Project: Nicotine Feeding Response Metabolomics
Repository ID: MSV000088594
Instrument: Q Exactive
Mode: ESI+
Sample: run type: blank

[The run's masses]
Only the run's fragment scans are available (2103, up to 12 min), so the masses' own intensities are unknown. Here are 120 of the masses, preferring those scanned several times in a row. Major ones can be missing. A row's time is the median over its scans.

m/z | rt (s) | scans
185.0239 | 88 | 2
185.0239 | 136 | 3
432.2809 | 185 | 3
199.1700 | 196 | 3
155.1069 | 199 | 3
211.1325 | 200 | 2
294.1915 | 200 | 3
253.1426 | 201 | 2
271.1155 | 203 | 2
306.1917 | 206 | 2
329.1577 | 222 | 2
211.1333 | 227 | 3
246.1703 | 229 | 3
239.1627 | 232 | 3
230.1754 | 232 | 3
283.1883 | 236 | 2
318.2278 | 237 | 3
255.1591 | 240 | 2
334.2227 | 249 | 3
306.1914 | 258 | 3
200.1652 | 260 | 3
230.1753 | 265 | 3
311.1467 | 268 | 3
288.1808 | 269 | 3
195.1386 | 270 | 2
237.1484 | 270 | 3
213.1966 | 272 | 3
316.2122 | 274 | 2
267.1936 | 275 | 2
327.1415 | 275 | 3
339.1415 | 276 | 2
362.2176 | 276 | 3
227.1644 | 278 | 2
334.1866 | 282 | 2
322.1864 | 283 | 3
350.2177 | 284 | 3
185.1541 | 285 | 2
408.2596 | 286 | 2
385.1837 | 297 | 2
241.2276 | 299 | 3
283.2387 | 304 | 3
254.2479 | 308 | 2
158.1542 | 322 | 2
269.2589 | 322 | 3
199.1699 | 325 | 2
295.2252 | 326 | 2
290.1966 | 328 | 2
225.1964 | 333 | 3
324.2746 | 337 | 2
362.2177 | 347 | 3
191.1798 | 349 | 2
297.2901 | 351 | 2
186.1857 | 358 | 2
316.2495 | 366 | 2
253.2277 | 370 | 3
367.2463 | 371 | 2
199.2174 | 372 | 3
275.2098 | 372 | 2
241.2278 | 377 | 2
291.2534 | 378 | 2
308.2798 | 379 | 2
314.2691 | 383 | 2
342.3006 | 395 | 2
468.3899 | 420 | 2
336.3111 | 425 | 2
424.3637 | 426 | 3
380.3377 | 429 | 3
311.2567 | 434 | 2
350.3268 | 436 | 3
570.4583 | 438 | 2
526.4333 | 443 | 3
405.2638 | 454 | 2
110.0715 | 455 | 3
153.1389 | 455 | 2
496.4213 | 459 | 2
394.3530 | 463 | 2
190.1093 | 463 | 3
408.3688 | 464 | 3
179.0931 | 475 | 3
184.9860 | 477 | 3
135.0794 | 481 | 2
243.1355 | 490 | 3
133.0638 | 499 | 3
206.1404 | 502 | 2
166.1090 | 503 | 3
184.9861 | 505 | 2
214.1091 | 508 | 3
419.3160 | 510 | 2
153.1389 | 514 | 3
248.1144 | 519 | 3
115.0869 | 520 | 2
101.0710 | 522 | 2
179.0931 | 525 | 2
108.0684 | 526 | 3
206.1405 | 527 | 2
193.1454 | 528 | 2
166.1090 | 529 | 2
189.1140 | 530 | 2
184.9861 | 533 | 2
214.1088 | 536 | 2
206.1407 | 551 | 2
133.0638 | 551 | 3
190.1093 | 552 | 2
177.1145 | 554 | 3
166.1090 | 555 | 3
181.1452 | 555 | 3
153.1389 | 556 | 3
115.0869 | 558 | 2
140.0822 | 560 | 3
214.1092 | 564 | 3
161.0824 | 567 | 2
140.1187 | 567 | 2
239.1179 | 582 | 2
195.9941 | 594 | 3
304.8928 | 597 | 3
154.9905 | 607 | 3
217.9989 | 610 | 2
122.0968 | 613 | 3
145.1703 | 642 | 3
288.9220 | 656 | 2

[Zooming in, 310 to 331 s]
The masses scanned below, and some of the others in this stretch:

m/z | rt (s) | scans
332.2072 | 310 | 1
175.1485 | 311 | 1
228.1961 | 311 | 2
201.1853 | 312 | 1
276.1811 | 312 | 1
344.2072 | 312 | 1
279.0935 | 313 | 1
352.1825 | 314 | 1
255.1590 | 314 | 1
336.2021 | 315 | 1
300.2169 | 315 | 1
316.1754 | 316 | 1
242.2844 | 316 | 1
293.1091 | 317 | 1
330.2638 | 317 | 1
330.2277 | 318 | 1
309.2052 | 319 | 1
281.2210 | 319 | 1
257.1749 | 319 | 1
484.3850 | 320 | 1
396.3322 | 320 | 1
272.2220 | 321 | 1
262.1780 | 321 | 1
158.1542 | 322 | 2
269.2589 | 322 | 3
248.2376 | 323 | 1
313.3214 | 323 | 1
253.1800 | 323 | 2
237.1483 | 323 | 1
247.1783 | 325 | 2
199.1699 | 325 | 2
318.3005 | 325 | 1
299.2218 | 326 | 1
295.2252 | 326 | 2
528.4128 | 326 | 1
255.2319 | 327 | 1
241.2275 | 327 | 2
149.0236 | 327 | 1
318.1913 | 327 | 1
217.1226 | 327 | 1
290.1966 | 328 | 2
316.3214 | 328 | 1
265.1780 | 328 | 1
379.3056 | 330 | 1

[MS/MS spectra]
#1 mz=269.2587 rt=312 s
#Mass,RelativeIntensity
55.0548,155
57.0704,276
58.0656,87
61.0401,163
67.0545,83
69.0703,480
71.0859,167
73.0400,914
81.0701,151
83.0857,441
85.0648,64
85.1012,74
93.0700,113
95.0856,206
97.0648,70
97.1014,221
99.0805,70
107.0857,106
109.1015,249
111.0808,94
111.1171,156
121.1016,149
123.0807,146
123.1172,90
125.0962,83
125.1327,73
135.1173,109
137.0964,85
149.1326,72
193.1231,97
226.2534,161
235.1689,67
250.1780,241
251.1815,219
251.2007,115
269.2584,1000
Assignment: C16H33N2O+; most likely C16H32N2O as [M+H]+. No structure assigned. (p = 0.77).
Annotated peaks: 269.2584 precursor; 226.2534 C15H32N+ loss of HNCO; 137.0964 C9H13O+; 135.1173 C10H15+; 125.1327 C9H17+ loss of C7H16N2O; 125.0962 C8H13O+ loss of C8H20N2; 123.1172 C9H15+ loss of C7H18N2O; 123.0807 C8H11O+; 121.1016 C9H13+; 111.1171 C8H15+ loss of C8H18N2O; 111.0808 C7H11O+ loss of C9H22N2; 109.1015 C8H13+ loss of C8H20N2O; 107.0857 C8H11+; 99.0805 C6H11O+ loss of C10H22N2; 97.1014 C7H13+ loss of C9H20N2O; 97.0648 C6H9O+ loss of C10H24N2; 95.0856 C7H11+ loss of C9H22N2O; 93.0700 C7H9+; 85.1012 C6H13+ loss of C10H20N2O; 85.0648 C5H9O+ loss of C11H24N2; 83.0857 C6H11+ loss of C10H22N2O; 81.0701 C6H9+ loss of C10H24N2O; 73.0400 C2H5N2O+ loss of C14H28; 71.0859 C5H11+ loss of C11H22N2O; 69.0703 C5H9+; 67.0545 C5H7+; 58.0656 C3H8N+; 57.0704 C4H9+; 55.0548 C4H7+

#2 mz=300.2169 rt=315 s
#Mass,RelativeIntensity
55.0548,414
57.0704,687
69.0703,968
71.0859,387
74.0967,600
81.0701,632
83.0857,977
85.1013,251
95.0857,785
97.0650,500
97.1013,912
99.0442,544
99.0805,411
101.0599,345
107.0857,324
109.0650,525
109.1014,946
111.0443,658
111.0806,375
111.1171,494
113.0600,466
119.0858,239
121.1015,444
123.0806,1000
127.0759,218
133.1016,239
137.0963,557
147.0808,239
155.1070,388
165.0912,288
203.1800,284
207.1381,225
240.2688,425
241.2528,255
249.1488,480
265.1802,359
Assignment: Best ion formula, uncertain: C16H30NO4+. (p = 0.79).
Annotated peaks: 265.1802 C16H25O3+ loss of H2O + NH3; 207.1381 C13H19O2+; 203.1800 C15H23+; 165.0912 C10H13O2+; 155.1070 C9H15O2+ loss of C7H15NO2; 147.0808 C10H11O+; 137.0963 C9H13O+ loss of C7H17NO3; 133.1016 C10H13+; 127.0759 C7H11O2+ loss of C9H19NO2; 123.0806 C8H11O+ loss of C8H19NO3; 121.1015 C9H13+ loss of C7H17NO4; 119.0858 C9H11+; 113.0600 C6H9O2+ loss of C10H21NO2; 111.1171 C8H15+ loss of C8H15NO4; 111.0806 C7H11O+ loss of C9H19NO3; 111.0443 C6H7O2+ loss of C10H23NO2; 109.1014 C8H13+ loss of C8H17NO4; 109.0650 C7H9O+ loss of C9H21NO3; 107.0857 C8H11+ loss of C8H19NO4; 101.0599 C5H9O2+ loss of C11H21NO2; 99.0805 C6H11O+; 99.0442 C5H7O2+; 97.1013 C7H13+; 97.0650 C6H9O+; 95.0857 C7H11+; 85.1013 C6H13+; 83.0857 C6H11+; 81.0701 C6H9+; 71.0859 C5H11+; 69.0703 C5H9+; 57.0704 C4H9+; 55.0548 C4H7+

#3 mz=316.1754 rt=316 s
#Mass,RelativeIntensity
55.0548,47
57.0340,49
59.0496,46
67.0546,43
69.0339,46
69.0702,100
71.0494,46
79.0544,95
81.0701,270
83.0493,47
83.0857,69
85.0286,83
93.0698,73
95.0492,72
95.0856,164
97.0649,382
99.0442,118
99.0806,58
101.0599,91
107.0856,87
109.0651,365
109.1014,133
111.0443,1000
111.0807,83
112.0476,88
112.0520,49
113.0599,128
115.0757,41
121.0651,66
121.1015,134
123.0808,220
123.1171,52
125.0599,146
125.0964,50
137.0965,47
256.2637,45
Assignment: Ion formula C15H26NO6+; adduct and structure open. (p = 1.00).
Annotated peaks: 137.0965 C9H13O+ loss of C6H13NO5; 125.0964 C8H13O+ loss of C7H13NO5; 125.0599 C7H9O2+ loss of C8H17NO4; 123.1171 C9H15+ loss of C6H11NO6; 123.0808 C8H11O+ loss of C7H15NO5; 121.1015 C9H13+ loss of C6H13NO6; 121.0651 C8H9O+ loss of C7H17NO5; 115.0757 C6H11O2+; 113.0599 C6H9O2+; 111.0807 C7H11O+; 111.0443 C6H7O2+; 109.1014 C8H13+; 109.0651 C7H9O+; 107.0856 C8H11+; 101.0599 C5H9O2+; 99.0806 C6H11O+; 99.0442 C5H7O2+; 97.0649 C6H9O+; 95.0856 C7H11+; 95.0492 C6H7O+; 93.0698 C7H9+; 85.0286 C4H5O2+; 83.0857 C6H11+; 83.0493 C5H7O+; 81.0701 C6H9+; 79.0544 C6H7+; 71.0494 C4H7O+; 69.0702 C5H9+; 69.0339 C4H5O+; 67.0546 C5H7+; 59.0496 C3H7O+; 57.0340 C3H5O+; 55.0548 C4H7+

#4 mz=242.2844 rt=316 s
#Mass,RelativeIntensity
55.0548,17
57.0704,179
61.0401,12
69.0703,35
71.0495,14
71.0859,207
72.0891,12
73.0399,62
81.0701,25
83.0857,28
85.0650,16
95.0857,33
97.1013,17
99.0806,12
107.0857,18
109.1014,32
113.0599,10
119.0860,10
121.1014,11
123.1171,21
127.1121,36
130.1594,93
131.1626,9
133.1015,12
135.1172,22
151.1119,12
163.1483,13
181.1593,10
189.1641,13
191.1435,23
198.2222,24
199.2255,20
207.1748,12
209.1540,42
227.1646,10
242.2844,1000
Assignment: Ion formula C16H36N+; adduct and structure open. (p = 1.00). Likely class: Organonitrogen compounds.
Annotated peaks: 242.2844 precursor; 198.2222 C13H28N+ loss of C3H8; 130.1594 C8H20N+ loss of C8H16; 97.1013 C7H13+; 83.0857 C6H11+; 71.0859 C5H11+ loss of C11H25N; 69.0703 C5H9+; 57.0704 C4H9+ loss of C12H27N; 55.0548 C4H7+

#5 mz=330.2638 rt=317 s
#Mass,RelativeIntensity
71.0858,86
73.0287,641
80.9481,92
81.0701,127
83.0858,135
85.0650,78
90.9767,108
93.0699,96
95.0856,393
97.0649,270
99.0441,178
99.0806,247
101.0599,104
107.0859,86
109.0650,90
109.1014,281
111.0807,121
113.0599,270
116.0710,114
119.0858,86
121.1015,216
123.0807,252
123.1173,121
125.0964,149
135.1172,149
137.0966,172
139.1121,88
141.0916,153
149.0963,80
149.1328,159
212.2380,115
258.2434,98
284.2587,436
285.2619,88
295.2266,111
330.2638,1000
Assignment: Ion formula C18H36NO4+; adduct and structure open. (p = 1.00).
Annotated peaks: 330.2638 precursor; 295.2266 C18H31O3+ loss of H2O + NH3; 284.2587 C17H34NO2+ loss of CH2O2; 258.2434 C15H32NO2+ loss of C3H4O2; 212.2380 C14H30N+ loss of C4H6O4; 149.1328 C11H17+; 149.0963 C10H13O+; 141.0916 C8H13O2+ loss of C10H23NO2; 139.1121 C9H15O+ loss of C9H21NO3; 137.0966 C9H13O+; 135.1172 C10H15+; 125.0964 C8H13O+; 123.1173 C9H15+; 123.0807 C8H11O+; 121.1015 C9H13+; 119.0858 C9H11+; 116.0710 C5H10NO2+; 113.0599 C6H9O2+; 111.0807 C7H11O+; 109.1014 C8H13+; 109.0650 C7H9O+; 107.0859 C8H11+; 101.0599 C5H9O2+; 99.0806 C6H11O+; 99.0441 C5H7O2+; 97.0649 C6H9O+; 95.0856 C7H11+; 93.0699 C7H9+; 85.0650 C5H9O+; 83.0858 C6H11+; 81.0701 C6H9+; 73.0287 C3H5O2+; 71.0858 C5H11+

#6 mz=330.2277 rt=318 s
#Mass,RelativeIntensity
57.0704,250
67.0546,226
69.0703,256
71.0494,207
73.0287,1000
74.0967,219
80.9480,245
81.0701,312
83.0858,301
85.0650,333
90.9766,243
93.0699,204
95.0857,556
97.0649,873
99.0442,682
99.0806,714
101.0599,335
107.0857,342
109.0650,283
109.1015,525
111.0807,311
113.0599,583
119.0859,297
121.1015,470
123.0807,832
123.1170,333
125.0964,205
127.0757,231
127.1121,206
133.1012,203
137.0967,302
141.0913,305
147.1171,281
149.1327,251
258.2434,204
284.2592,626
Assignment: Ion formula C17H32NO5+; adduct and structure open. (p = 0.99).
Annotated peaks: 258.2434 C15H32NO2+ loss of C2O3; 149.1327 C11H17+ loss of C6H15NO5; 147.1171 C11H15+; 141.0913 C8H13O2+ loss of C9H19NO3; 137.0967 C9H13O+ loss of C8H19NO4; 133.1012 C10H13+; 127.1121 C8H15O+; 127.0757 C7H11O2+; 125.0964 C8H13O+; 123.1170 C9H15+; 123.0807 C8H11O+; 121.1015 C9H13+; 119.0859 C9H11+; 113.0599 C6H9O2+; 111.0807 C7H11O+; 109.1015 C8H13+; 109.0650 C7H9O+; 107.0857 C8H11+; 101.0599 C5H9O2+; 99.0806 C6H11O+; 99.0442 C5H7O2+; 97.0649 C6H9O+; 95.0857 C7H11+; 93.0699 C7H9+; 85.0650 C5H9O+; 83.0858 C6H11+; 81.0701 C6H9+; 73.0287 C3H5O2+; 71.0494 C4H7O+; 69.0703 C5H9+; 67.0546 C5H7+; 57.0704 C4H9+

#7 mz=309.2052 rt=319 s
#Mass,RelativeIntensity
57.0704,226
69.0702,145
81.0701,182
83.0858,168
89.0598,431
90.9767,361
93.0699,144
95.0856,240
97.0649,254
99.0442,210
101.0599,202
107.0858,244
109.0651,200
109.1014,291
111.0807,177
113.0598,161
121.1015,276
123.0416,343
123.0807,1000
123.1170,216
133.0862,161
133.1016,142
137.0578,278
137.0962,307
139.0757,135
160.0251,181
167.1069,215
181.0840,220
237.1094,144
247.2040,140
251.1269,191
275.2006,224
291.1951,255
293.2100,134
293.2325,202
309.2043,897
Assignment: Precursor loses H2O to 291.1951. By mass alone: 139.0757 C8H11O2+, 137.0962 C9H13O+, 133.1016 C10H13+, 133.0862 C6H13O3+, 123.1170 C9H15+, 123.0807 C8H11O+, 121.1015 C9H13+, 113.0598 C6H9O2+, 111.0807 C7H11O+, 109.1014 C8H13+, 109.0651 C7H9O+, 107.0858 C8H11+, 101.0599 C5H9O2+, 99.0442 C5H7O2+, 97.0649 C6H9O+, 95.0856 C7H11+, 93.0699 C7H9+, 89.0598 C4H9O2+, 83.0858 C6H11+, 81.0701 C6H9+, 69.0702 C5H9+, 57.0704 C4H9+. Often a marker: 133.0862 (polyethylene glycol unit), 89.0598 (polyethylene glycol unit); isomers are possible. Formula: undetermined. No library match.

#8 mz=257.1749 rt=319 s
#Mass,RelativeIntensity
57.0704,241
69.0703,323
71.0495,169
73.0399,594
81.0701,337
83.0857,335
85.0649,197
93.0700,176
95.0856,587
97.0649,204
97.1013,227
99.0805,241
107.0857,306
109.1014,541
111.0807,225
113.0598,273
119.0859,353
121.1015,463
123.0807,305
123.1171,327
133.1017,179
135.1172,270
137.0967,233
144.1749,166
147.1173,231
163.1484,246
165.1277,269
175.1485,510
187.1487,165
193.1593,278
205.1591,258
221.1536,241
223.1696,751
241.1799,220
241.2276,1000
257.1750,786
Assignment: Best ion formula, uncertain: C14H25O4+. (p = 0.84).
Annotated peaks: 257.1750 precursor; 221.1536 C14H21O2+ loss of 2 H2O; 193.1593 C13H21O+ loss of CH2O2 + H2O; 175.1485 C13H19+; 165.1277 C11H17O+ loss of C3H8O3; 163.1484 C12H19+ loss of C2H6O4; 147.1173 C11H15+; 137.0967 C9H13O+ loss of C5H12O3; 135.1172 C10H15+ loss of C4H10O4; 133.1017 C10H13+; 123.1171 C9H15+ loss of C5H10O4; 123.0807 C8H11O+ loss of C6H14O3; 121.1015 C9H13+ loss of C5H12O4; 119.0859 C9H11+; 113.0598 C6H9O2+ loss of C8H16O2; 111.0807 C7H11O+ loss of C7H14O3; 109.1014 C8H13+ loss of C6H12O4; 107.0857 C8H11+ loss of C6H14O4; 99.0805 C6H11O+ loss of C8H14O3; 97.1013 C7H13+ loss of C7H12O4; 97.0649 C6H9O+ loss of C8H16O3; 95.0856 C7H11+ loss of C7H14O4; 93.0700 C7H9+ loss of C7H16O4; 85.0649 C5H9O+ loss of C9H16O3; 83.0857 C6H11+ loss of C8H14O4; 81.0701 C6H9+ loss of C8H16O4; 71.0495 C4H7O+ loss of C10H18O3; 69.0703 C5H9+ loss of C9H16O4; 57.0704 C4H9+

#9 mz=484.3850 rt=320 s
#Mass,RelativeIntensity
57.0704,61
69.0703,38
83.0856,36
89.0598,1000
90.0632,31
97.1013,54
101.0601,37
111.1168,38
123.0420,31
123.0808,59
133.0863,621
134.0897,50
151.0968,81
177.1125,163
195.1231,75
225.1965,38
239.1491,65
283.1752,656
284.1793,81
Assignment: C24H54NO8+; most likely C24H50O8 as [M+NH4]+. No structure assigned. (p = 0.95).
Annotated peaks: 283.1752 C12H27O7+; 239.1491 C10H23O6+; 195.1231 C8H19O5+; 177.1125 C8H17O4+; 151.0968 C6H15O4+; 133.0863 C6H13O3+; 123.0808 C8H11O+; 97.1013 C7H13+; 89.0598 C4H9O2+; 57.0704 C4H9+
Chance of each structure for C24H50O8 [M+NH4]+: OCCCCCCCCCCCCOCCOCCOCCOCCOCCOCCO (0.26); CCCCCCCCCCC(O)COCCOCCOCCOCCOCCOCCO (0.06); something else (0.68)

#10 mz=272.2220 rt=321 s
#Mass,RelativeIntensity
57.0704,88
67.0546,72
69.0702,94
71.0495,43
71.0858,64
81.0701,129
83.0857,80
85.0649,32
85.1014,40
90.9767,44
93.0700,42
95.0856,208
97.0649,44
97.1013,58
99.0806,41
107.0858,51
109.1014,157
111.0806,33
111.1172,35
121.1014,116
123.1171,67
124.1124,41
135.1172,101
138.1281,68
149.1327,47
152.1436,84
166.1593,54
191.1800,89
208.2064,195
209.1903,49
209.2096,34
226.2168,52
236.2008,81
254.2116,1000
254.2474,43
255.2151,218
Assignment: C15H30NO3+; most likely C15H29NO3 as [M+H]+. No structure assigned. (p = 0.95).
Annotated peaks: 254.2116 C15H28NO2+ loss of H2O; 236.2008 C15H26NO+ loss of 2 H2O; 226.2168 C14H28NO+ loss of CH2O2; 209.1903 C14H25O+ loss of CH5NO2; 208.2064 C14H26N+ loss of CH2O2 + H2O; 191.1800 C14H23+; 166.1593 C11H20N+ loss of C4H10O3; 152.1436 C10H18N+ loss of C5H12O3; 149.1327 C11H17+; 138.1281 C9H16N+ loss of C6H14O3; 135.1172 C10H15+; 124.1124 C8H14N+ loss of C7H16O3; 123.1171 C9H15+ loss of C6H15NO3; 121.1014 C9H13+; 109.1014 C8H13+ loss of C7H17NO3; 107.0858 C8H11+; 99.0806 C6H11O+ loss of C9H19NO2; 97.1013 C7H13+ loss of C8H17NO3; 97.0649 C6H9O+ loss of C9H21NO2; 95.0856 C7H11+ loss of C8H19NO3; 93.0700 C7H9+; 85.1014 C6H13+ loss of C9H17NO3; 83.0857 C6H11+ loss of C9H19NO3; 81.0701 C6H9+ loss of C9H21NO3; 71.0858 C5H11+; 71.0495 C4H7O+; 69.0702 C5H9+; 67.0546 C5H7+; 57.0704 C4H9+
Chance of each structure for C15H29NO3 [M+H]+: 15-amino-15-oxopentadecanoic acid, NC(=O)CCCCCCCCCCCCCC(=O)O (in silico) (0.16); something else (0.84)

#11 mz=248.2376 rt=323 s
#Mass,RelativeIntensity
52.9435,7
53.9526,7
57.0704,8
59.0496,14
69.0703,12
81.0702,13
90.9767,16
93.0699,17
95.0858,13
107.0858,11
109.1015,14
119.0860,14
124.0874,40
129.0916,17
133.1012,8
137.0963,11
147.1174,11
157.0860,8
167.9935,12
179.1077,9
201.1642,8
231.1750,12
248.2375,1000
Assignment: Best ion formula, uncertain: C17H30N+.

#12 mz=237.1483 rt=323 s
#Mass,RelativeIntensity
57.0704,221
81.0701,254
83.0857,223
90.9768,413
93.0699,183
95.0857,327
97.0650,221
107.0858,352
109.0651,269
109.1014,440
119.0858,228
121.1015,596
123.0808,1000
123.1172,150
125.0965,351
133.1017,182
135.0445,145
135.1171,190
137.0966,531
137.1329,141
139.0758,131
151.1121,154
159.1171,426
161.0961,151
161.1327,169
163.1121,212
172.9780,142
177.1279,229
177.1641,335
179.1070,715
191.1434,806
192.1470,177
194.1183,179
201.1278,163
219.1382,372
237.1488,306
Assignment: C14H21O3+; most likely C14H20O3 as [M+H]+. No structure assigned. (p = 0.77).
Annotated peaks: 237.1488 precursor; 219.1382 C14H19O2+ loss of H2O; 201.1278 C14H17O+ loss of 2 H2O; 191.1434 C13H19O+ loss of CH2O2; 179.1070 C11H15O2+ loss of C3H6O; 177.1279 C12H17O+ loss of C2H4O2; 163.1121 C11H15O+ loss of C3H6O2; 161.1327 C12H17+ loss of C2H4O3; 161.0961 C11H13O+ loss of C3H8O2; 159.1171 C12H15+ loss of C2H6O3; 151.1121 C10H15O+ loss of C4H6O2; 139.0758 C8H11O2+ loss of C6H10O; 137.1329 C10H17+ loss of C4H4O3; 137.0966 C9H13O+ loss of C5H8O2; 135.1171 C10H15+ loss of C4H6O3; 135.0445 C8H7O2+ loss of C6H14O; 133.1017 C10H13+ loss of C4H8O3; 125.0965 C8H13O+ loss of C6H8O2; 123.1172 C9H15+ loss of C5H6O3; 123.0808 C8H11O+ loss of C6H10O2; 121.1015 C9H13+ loss of C5H8O3; 119.0858 C9H11+ loss of C5H10O3; 109.1014 C8H13+ loss of C6H8O3; 109.0651 C7H9O+ loss of C7H12O2; 107.0858 C8H11+ loss of C6H10O3; 97.0650 C6H9O+ loss of C8H12O2; 95.0857 C7H11+ loss of C7H10O3; 93.0699 C7H9+ loss of C7H12O3; 83.0857 C6H11+ loss of C8H10O3; 81.0701 C6H9+ loss of C8H12O3; 57.0704 C4H9+ loss of C10H12O3
Chance of each structure for C14H20O3 [M+H]+: CC(=O)C=C(C)C12OOC(C=C1C)CC2(C)C (0.13); CC(=O)C=C(C)C12OC1(C)C1OC1CC2(C)C (0.05); CC(=O)C=CC12OC1(C)C1(CCC2(C)C)CO1 (0.03); something else (0.79)

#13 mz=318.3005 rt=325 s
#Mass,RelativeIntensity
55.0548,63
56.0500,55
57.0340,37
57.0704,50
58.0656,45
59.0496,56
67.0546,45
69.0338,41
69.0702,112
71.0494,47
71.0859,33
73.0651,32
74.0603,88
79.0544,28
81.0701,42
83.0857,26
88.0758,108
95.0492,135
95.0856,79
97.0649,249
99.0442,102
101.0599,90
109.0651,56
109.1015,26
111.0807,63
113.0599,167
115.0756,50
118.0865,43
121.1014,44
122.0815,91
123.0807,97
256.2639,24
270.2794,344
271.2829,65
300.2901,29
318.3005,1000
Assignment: Best ion formula, uncertain: C18H40NO3+. (p = 0.77).
Annotated peaks: 318.3005 precursor; 300.2901 C18H38NO2+ loss of H2O; 270.2794 C17H36NO+ loss of CH4O2; 256.2639 C16H34NO+ loss of C2H6O2; 123.0807 C8H11O+; 122.0815 C4H12NO3+ loss of C14H28; 121.1014 C9H13+; 118.0865 C5H12NO2+; 115.0756 C6H11O2+; 113.0599 C6H9O2+; 111.0807 C7H11O+; 109.1015 C8H13+; 109.0651 C7H9O+; 101.0599 C5H9O2+; 99.0442 C5H7O2+; 97.0649 C6H9O+; 95.0856 C7H11+; 95.0492 C6H7O+; 88.0758 C4H10NO+; 83.0857 C6H11+; 81.0701 C6H9+; 79.0544 C6H7+; 74.0603 C3H8NO+; 73.0651 C4H9O+; 71.0859 C5H11+; 71.0494 C4H7O+; 69.0702 C5H9+; 69.0338 C4H5O+; 67.0546 C5H7+; 59.0496 C3H7O+; 58.0656 C3H8N+; 57.0704 C4H9+; 57.0340 C3H5O+; 56.0500 C3H6N+; 55.0548 C4H7+

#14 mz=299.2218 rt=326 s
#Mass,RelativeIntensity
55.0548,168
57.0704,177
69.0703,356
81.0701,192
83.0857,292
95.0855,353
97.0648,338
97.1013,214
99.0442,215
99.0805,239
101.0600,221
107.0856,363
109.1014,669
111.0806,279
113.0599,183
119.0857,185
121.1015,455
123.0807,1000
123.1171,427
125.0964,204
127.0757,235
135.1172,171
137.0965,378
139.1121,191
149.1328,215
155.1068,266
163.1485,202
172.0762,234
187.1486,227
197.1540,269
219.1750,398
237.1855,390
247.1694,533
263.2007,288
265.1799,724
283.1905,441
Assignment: C17H31O4+; most likely C17H30O4 as [M+H]+. No structure assigned. (p = 0.78).
Annotated peaks: 283.1905 C16H27O4+ loss of CH4; 265.1799 C16H25O3+; 263.2007 C17H27O2+ loss of 2 H2O; 247.1694 C16H23O2+; 237.1855 C15H25O2+ loss of C2H6O2; 219.1750 C15H23O+; 197.1540 C12H21O2+ loss of C5H10O2; 187.1486 C14H19+; 163.1485 C12H19+ loss of C5H12O4; 155.1068 C9H15O2+ loss of C8H16O2; 149.1328 C11H17+ loss of C6H14O4; 139.1121 C9H15O+ loss of C8H16O3; 137.0965 C9H13O+ loss of C8H18O3; 135.1172 C10H15+ loss of C7H16O4; 127.0757 C7H11O2+ loss of C10H20O2; 125.0964 C8H13O+ loss of C9H18O3; 123.1171 C9H15+ loss of C8H16O4; 123.0807 C8H11O+ loss of C9H20O3; 121.1015 C9H13+ loss of C8H18O4; 119.0857 C9H11+; 113.0599 C6H9O2+ loss of C11H22O2; 111.0806 C7H11O+ loss of C10H20O3; 109.1014 C8H13+ loss of C9H18O4; 107.0856 C8H11+ loss of C9H20O4; 101.0600 C5H9O2+ loss of C12H22O2; 99.0805 C6H11O+; 99.0442 C5H7O2+; 97.1013 C7H13+; 97.0648 C6H9O+; 95.0855 C7H11+; 83.0857 C6H11+; 81.0701 C6H9+; 69.0703 C5H9+; 57.0704 C4H9+; 55.0548 C4H7+

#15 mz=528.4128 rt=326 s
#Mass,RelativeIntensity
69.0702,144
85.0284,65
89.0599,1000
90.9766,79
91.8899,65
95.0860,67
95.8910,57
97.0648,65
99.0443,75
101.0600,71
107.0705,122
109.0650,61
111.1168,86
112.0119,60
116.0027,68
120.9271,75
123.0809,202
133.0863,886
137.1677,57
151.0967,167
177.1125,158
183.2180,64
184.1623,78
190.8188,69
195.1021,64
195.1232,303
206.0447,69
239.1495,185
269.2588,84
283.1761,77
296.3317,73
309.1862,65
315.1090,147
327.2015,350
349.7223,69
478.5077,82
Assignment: C26H58NO9+; most likely C26H54O9 as [M+NH4]+. No structure assigned. This scan alone may not settle the call. (p = 0.76).
Annotated peaks: 327.2015 C14H31O8+; 283.1761 C12H27O7+; 239.1495 C10H23O6+; 195.1232 C8H19O5+; 195.1021 C11H15O3+; 177.1125 C8H17O4+; 151.0967 C6H15O4+; 133.0863 C6H13O3+; 123.0809 C8H11O+; 111.1168 C8H15+; 109.0650 C7H9O+; 107.0705 C4H11O3+; 101.0600 C5H9O2+; 99.0443 C5H7O2+; 97.0648 C6H9O+; 95.0860 C7H11+; 89.0599 C4H9O2+; 85.0284 C4H5O2+; 69.0702 C5H9+
Chance of each structure for C26H54O9 [M+NH4]+: CCCCCCCCCCC(O)COCCOCCOCCOCCOCCOCCOCCO (0.11); OCCCCCCCCCCCCOCCOCCOCCOCCOCCOCCOCCO (in silico) (0.03); something else (0.86)

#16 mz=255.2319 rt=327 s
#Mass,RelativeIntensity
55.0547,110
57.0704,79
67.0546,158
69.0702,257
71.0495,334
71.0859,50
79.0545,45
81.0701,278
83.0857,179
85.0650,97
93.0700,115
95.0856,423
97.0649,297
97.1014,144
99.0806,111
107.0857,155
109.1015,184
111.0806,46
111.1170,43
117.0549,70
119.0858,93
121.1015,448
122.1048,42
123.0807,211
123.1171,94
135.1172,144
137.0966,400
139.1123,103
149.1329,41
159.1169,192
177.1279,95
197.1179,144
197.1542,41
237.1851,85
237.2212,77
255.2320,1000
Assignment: Ion formula C16H31O2+; adduct and structure open. (p = 1.00).
Annotated peaks: 255.2320 precursor; 237.2212 C16H29O+ loss of H2O; 197.1542 C12H21O2+ loss of C4H10; 139.1123 C9H15O+ loss of C7H16O; 137.0966 C9H13O+; 135.1172 C10H15+; 123.1171 C9H15+ loss of C7H16O2; 123.0807 C8H11O+; 121.1015 C9H13+; 119.0858 C9H11+; 111.1170 C8H15+ loss of C8H16O2; 111.0806 C7H11O+ loss of C9H20O; 109.1015 C8H13+ loss of C8H18O2; 107.0857 C8H11+; 99.0806 C6H11O+ loss of C10H20O; 97.1014 C7H13+ loss of C9H18O2; 97.0649 C6H9O+ loss of C10H22O; 95.0856 C7H11+ loss of C9H20O2; 93.0700 C7H9+; 85.0650 C5H9O+ loss of C11H22O; 83.0857 C6H11+ loss of C10H20O2; 81.0701 C6H9+ loss of C10H22O2; 79.0545 C6H7+; 71.0859 C5H11+ loss of C11H20O2; 71.0495 C4H7O+ loss of C12H24O; 69.0702 C5H9+ loss of C11H22O2; 67.0546 C5H7+ loss of C11H24O2; 57.0704 C4H9+ loss of C12H22O2; 55.0547 C4H7+

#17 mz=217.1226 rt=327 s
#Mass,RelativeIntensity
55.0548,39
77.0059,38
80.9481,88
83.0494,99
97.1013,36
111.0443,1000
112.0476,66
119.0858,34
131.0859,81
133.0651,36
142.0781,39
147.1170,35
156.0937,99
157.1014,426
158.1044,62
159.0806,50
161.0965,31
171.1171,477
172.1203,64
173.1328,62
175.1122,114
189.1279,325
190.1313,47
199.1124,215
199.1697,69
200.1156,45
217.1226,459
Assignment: Ion formula C14H17O2+; adduct and structure open. (p = 1.00).
Annotated peaks: 217.1226 precursor; 199.1124 C14H15O+ loss of H2O; 189.1279 C13H17O+ loss of CO; 175.1122 C12H15O+ loss of C2H2O; 173.1328 C13H17+ loss of CO2; 171.1171 C13H15+ loss of CH2O2; 159.0806 C11H11O+ loss of C3H6O; 157.1014 C12H13+ loss of C2H4O2; 131.0859 C10H11+ loss of C4H6O2; 111.0443 C6H7O2+ loss of C8H10; 83.0494 C5H7O+ loss of C9H10O

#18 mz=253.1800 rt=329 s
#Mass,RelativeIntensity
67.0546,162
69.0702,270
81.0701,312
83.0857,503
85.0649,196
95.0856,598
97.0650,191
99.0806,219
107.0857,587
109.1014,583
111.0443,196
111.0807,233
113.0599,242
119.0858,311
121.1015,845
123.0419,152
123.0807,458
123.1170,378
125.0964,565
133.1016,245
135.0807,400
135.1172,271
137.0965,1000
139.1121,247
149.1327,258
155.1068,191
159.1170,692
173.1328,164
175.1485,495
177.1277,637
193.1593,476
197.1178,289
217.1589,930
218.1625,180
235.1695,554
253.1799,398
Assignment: C15H25O3+; most likely C15H24O3 as [M+H]+. No structure assigned. (p = 0.78).
Annotated peaks: 253.1799 precursor; 235.1695 C15H23O2+ loss of H2O; 217.1589 C15H21O+ loss of 2 H2O; 197.1178 C11H17O3+ loss of C4H8; 193.1593 C13H21O+ loss of C2H4O2; 177.1277 C12H17O+ loss of C3H8O2; 175.1485 C13H19+ loss of C2H6O3; 173.1328 C13H17+; 159.1170 C12H15+; 155.1068 C9H15O2+ loss of C6H10O; 149.1327 C11H17+ loss of C4H8O3; 139.1121 C9H15O+ loss of C6H10O2; 137.0965 C9H13O+ loss of C6H12O2; 135.1172 C10H15+ loss of C5H10O3; 135.0807 C9H11O+ loss of C6H14O2; 133.1016 C10H13+ loss of C5H12O3; 125.0964 C8H13O+ loss of C7H12O2; 123.1170 C9H15+ loss of C6H10O3; 123.0807 C8H11O+ loss of C7H14O2; 121.1015 C9H13+ loss of C6H12O3; 119.0858 C9H11+ loss of C6H14O3; 113.0599 C6H9O2+ loss of C9H16O; 111.0807 C7H11O+ loss of C8H14O2; 111.0443 C6H7O2+ loss of C9H18O; 109.1014 C8H13+ loss of C7H12O3; 107.0857 C8H11+ loss of C7H14O3; 99.0806 C6H11O+ loss of C9H14O2; 97.0650 C6H9O+ loss of C9H16O2; 95.0856 C7H11+ loss of C8H14O3; 85.0649 C5H9O+ loss of C10H16O2; 83.0857 C6H11+ loss of C9H14O3; 81.0701 C6H9+ loss of C9H16O3; 69.0702 C5H9+ loss of C10H16O3; 67.0546 C5H7+ loss of C10H18O3

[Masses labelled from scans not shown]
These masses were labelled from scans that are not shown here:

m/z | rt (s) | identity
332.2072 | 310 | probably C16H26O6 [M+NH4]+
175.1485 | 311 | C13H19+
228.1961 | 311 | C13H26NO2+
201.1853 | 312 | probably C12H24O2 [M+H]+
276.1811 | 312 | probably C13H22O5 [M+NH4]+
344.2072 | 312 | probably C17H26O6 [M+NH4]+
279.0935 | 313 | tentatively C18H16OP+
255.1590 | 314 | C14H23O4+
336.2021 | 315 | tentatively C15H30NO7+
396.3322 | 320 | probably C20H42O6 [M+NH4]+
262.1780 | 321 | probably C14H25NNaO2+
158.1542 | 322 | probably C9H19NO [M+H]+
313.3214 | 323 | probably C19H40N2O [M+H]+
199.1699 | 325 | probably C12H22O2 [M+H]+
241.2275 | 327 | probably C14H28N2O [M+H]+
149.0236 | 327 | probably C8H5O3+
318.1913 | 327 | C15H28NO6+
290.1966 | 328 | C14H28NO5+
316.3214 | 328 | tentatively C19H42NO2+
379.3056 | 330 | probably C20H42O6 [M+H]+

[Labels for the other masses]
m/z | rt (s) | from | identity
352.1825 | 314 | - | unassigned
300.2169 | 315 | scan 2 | tentatively C16H30NO4+
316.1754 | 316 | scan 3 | C15H26NO6+
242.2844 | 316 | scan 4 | C16H36N+
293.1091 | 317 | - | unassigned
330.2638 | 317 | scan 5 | C18H36NO4+
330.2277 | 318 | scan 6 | C17H32NO5+
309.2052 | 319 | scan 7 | unassigned
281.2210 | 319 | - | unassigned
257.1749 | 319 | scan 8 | tentatively C14H25O4+
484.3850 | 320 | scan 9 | probably C24H50O8 [M+NH4]+
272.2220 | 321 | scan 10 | probably C15H29NO3 [M+H]+
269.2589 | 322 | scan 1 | probably C16H32N2O [M+H]+
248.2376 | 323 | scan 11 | tentatively C17H30N+
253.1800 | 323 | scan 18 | probably C15H24O3 [M+H]+
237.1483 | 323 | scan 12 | probably C14H20O3 [M+H]+
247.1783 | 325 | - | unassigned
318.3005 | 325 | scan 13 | tentatively C18H40NO3+
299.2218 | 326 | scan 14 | probably C17H30O4 [M+H]+
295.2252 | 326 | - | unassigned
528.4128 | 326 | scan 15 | probably C26H54O9 [M+NH4]+
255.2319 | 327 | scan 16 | C16H31O2+
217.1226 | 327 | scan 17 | C14H17O2+
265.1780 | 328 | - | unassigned